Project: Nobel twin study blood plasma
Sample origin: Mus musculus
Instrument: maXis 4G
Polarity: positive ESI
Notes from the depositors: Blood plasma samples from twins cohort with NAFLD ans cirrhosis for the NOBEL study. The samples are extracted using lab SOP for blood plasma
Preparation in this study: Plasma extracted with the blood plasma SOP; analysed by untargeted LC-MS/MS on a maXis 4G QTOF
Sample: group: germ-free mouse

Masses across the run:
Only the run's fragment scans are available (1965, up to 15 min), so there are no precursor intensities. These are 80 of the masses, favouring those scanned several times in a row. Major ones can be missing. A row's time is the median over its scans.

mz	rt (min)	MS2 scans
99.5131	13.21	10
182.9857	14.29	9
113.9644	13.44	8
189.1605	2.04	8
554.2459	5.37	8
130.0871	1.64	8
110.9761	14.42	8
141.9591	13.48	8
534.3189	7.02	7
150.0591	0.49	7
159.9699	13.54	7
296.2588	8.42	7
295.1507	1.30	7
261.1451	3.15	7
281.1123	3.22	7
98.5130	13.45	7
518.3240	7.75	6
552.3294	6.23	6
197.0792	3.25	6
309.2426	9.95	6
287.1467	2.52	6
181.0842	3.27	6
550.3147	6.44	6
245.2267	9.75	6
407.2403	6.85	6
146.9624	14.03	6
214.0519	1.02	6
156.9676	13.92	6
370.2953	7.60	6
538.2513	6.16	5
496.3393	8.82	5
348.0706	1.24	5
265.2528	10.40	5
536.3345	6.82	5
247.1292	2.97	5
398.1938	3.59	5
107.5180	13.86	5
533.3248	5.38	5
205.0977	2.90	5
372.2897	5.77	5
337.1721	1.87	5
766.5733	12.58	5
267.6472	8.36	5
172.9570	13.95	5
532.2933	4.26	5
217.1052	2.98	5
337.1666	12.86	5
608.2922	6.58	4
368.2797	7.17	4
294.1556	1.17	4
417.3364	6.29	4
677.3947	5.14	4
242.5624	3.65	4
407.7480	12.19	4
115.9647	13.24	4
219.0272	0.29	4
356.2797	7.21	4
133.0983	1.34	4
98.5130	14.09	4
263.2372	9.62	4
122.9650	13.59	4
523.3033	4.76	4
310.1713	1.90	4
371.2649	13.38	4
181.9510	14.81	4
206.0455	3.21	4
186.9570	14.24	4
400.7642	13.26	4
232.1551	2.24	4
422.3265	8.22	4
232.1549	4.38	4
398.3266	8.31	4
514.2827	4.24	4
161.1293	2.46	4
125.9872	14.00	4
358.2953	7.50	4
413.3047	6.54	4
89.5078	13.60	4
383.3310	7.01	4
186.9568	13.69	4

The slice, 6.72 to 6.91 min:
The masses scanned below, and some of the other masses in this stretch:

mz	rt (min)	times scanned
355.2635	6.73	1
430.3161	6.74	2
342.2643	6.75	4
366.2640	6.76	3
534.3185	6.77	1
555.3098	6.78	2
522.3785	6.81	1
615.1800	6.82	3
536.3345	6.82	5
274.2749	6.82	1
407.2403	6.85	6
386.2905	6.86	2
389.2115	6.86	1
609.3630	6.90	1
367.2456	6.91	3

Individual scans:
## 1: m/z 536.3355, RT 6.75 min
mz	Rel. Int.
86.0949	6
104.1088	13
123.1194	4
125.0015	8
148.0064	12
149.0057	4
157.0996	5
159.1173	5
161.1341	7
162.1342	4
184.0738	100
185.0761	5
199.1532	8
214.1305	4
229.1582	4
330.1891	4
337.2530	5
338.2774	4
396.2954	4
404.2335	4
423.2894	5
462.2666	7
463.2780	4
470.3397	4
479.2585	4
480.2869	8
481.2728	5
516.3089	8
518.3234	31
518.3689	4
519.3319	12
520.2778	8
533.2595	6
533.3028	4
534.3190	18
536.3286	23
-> Ion C26H51NO8P+, likely [M+H]+ of C26H50NO8P; structure open.
Peak formulas, by exact mass: 159.1173 C12H15+ | 161.1341 C12H17+ | 184.0738 C5H15NO4P+ | 423.2894 C21H44O6P+ (C5H7NO2 lost)

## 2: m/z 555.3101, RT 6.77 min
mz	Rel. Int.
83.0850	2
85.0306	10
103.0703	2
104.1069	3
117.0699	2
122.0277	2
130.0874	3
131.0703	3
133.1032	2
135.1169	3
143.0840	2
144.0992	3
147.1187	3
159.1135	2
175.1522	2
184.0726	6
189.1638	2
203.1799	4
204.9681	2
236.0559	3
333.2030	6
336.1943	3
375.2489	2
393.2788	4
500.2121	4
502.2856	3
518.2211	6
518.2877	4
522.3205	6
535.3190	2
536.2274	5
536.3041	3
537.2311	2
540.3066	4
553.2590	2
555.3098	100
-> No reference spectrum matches. No confident formula. Neutral losses: C6H12O6 to 375.2489. Fragments with one fitting formula: 135.1169 C10H15+, 130.0874 C6H12NO2+, 117.0699 C9H9+, 104.1069 C5H14NO+. Commonly read as 104.1069 (choline), though other structures fit.

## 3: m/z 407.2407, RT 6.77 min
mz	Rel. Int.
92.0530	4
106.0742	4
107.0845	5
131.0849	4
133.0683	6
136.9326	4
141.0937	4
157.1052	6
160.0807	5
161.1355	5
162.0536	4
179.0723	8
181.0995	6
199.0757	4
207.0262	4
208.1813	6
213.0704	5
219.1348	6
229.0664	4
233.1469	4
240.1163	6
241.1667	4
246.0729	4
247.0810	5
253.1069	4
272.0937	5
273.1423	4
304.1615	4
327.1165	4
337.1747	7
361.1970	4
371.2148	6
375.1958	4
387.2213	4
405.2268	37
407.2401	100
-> Best ion formula, uncertain: C21H36NaO6+.

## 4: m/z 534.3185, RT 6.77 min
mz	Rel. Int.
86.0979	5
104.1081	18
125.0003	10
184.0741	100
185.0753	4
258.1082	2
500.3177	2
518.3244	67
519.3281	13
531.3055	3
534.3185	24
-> A weak lead: PC 18:2, C26H48NO8P, [M+H]+.
Peak formulas, by exact mass: 86.0979 C5H12N+ | 104.1081 C5H14NO+ | 125.0003 C2H6O4P+ | 184.0741 C5H15NO4P+

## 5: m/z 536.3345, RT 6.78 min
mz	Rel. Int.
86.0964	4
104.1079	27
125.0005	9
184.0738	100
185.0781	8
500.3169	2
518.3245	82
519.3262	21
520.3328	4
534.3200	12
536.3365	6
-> Ion C26H51NO8P+, likely [M+H]+ of C26H50NO8P; structure open. Likely class: Glycerophospholipids.
Peak formulas, by exact mass: 104.1079 C5H14NO+ | 125.0005 C2H6O4P+ | 184.0738 C5H15NO4P+ | 518.3245 C26H49NO7P+ (H2O lost) | 536.3365 precursor

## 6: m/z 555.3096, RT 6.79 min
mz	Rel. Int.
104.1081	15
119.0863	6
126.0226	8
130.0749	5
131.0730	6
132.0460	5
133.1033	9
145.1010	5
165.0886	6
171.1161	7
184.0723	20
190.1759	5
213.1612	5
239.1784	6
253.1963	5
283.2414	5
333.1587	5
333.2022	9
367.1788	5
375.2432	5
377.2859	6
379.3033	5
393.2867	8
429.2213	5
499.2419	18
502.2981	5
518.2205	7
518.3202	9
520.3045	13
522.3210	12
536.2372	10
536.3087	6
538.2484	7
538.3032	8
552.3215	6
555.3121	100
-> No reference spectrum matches. No confident formula. Fragments with one fitting formula: 119.0863 C9H11+, 104.1081 C5H14NO+. Commonly read as 104.1081 (choline), though other structures fit.

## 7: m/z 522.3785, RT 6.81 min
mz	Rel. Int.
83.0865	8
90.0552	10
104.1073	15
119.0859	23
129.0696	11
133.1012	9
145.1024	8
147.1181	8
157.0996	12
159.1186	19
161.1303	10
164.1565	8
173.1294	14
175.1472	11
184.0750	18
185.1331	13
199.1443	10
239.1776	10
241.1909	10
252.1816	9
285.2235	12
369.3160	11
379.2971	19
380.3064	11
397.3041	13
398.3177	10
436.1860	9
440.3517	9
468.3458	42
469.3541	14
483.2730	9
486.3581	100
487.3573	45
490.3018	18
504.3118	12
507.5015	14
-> Best ion formula, uncertain: C30H52NO6+.
Peak formulas, by exact mass: 83.0865 C6H11+ | 90.0552 C3H8NO2+ | 104.1073 C5H14NO+ | 119.0859 C9H11+ | 129.0696 C10H9+ | 133.1012 C10H13+ | 145.1024 C11H13+ | 147.1181 C11H15+ | 159.1186 C12H15+ | 185.1331 C14H17+ | 252.1816 C11H26NO5+ | 285.2235 C20H29O+ | 369.3160 C26H41O+ (C4H11NO5 lost) | 468.3458 C27H48O6+• | 469.3541 C27H49O6+ (C3H3N lost) | 486.3581 C30H48NO4+ (2 H2O lost)

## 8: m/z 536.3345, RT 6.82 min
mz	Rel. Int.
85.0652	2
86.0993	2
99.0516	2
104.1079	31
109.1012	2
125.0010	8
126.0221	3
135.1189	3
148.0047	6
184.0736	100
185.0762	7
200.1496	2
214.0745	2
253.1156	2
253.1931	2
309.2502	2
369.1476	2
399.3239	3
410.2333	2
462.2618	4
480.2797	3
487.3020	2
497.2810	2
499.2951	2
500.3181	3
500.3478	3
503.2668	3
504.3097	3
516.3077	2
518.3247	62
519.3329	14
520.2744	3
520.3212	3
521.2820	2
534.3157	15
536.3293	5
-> Ion C26H51NO8P+, likely [M+H]+ of C26H50NO8P; structure open.
Peak formulas, by exact mass: 104.1079 C5H14NO+ | 125.0010 C2H6O4P+ | 184.0736 C5H15NO4P+ | 518.3247 C26H49NO7P+ (H2O lost)

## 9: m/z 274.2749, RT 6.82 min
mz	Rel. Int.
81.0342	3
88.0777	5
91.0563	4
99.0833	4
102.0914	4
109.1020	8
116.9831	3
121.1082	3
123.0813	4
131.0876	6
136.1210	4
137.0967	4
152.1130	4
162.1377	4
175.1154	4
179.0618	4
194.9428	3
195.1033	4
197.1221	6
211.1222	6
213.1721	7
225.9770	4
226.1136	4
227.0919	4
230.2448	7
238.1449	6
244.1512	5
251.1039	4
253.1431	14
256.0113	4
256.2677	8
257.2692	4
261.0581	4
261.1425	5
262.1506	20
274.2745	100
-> Best ion formula, uncertain: C16H36NO2+.

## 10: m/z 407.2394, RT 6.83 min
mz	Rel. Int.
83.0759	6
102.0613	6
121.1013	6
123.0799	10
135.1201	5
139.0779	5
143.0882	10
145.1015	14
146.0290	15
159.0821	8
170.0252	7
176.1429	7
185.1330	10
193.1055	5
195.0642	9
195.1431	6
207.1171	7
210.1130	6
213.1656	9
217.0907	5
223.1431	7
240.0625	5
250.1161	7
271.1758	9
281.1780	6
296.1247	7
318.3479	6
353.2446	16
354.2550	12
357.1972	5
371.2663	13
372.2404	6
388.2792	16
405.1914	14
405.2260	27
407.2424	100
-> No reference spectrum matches. No confident formula. Fragments with one fitting formula: 145.1015 C11H13+, 121.1013 C9H13+.

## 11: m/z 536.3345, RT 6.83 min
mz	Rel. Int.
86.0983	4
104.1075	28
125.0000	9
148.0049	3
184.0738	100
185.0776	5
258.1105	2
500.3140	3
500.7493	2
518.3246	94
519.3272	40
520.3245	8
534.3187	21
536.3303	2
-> Ion C26H51NO8P+, likely [M+H]+ of C26H50NO8P; structure open.
Peak formulas, by exact mass: 104.1075 C5H14NO+ | 125.0000 C2H6O4P+ | 184.0738 C5H15NO4P+ | 518.3246 C26H49NO7P+ (H2O lost)

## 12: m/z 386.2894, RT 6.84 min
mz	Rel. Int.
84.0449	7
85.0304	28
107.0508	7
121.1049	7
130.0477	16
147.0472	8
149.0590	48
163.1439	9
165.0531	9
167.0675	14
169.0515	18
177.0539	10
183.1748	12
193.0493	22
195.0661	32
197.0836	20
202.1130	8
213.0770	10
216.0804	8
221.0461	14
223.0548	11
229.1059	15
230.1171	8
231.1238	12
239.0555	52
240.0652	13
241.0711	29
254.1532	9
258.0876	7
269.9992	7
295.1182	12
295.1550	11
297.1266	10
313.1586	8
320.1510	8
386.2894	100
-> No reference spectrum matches. No confident formula. Fragments with one fitting formula: 84.0449 C4H6NO+.

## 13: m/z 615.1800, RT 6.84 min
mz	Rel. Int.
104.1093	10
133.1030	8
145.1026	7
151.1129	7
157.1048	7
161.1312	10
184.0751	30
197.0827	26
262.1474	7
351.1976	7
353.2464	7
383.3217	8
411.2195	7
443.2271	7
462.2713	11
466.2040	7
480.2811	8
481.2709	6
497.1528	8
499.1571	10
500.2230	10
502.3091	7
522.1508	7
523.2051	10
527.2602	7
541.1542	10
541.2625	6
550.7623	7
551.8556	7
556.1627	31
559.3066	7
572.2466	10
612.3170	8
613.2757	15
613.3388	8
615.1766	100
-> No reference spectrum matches. No confident formula. Fragments with one fitting formula: 151.1129 C10H15O+, 145.1026 C11H13+.

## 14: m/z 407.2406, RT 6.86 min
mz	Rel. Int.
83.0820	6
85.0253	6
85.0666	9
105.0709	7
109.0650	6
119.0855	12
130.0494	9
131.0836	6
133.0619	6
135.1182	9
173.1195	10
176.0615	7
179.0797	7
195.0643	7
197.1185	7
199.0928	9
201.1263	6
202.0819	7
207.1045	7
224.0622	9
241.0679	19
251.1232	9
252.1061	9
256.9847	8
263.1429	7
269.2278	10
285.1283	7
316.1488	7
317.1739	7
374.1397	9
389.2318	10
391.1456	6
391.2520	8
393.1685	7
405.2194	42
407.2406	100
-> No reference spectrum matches. No confident formula. Neutral losses: H2O to 389.2318. Fragments with one fitting formula: 135.1182 C10H15+, 119.0855 C9H11+, 105.0709 C8H9+.

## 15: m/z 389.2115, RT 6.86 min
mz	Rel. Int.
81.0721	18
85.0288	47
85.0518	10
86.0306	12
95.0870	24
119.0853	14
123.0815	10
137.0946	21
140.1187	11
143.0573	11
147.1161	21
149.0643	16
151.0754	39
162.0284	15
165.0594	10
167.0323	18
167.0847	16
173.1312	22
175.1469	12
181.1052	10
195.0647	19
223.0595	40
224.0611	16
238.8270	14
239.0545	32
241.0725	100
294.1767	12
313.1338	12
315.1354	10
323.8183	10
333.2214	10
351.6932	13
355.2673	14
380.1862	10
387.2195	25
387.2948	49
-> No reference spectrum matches. No confident formula. Fragments with one fitting formula: 140.1187 C7H14N3+, 123.0815 C8H11O+, 119.0853 C9H11+, 85.0288 C4H5O2+.

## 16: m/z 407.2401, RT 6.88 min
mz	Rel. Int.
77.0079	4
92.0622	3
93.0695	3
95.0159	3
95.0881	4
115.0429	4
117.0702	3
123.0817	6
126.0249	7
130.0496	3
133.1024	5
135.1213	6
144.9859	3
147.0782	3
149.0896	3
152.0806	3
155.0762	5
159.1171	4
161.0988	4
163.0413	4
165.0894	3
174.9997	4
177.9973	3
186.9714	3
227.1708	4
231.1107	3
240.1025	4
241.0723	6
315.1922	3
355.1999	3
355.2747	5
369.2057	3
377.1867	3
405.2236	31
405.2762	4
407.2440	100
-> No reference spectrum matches. No confident formula. Fragments with one fitting formula: 159.1171 C12H15+, 133.1024 C10H13+, 123.0817 C8H11O+, 117.0702 C9H9+, 93.0695 C7H9+.

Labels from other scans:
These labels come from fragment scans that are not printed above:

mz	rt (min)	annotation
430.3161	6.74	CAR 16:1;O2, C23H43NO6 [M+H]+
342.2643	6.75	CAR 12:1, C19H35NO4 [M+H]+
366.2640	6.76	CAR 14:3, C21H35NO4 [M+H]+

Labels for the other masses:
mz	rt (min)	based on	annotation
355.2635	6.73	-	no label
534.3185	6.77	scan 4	tentatively PC 18:2, C26H48NO8P [M+H]+
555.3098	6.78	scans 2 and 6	no label
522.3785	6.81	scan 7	tentatively C30H52NO6+
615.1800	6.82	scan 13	no label
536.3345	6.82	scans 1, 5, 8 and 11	probably C26H50NO8P [M+H]+
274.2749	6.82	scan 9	tentatively C16H36NO2+
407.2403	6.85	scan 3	tentatively C21H36NaO6+
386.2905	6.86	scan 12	no label
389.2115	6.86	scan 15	no label
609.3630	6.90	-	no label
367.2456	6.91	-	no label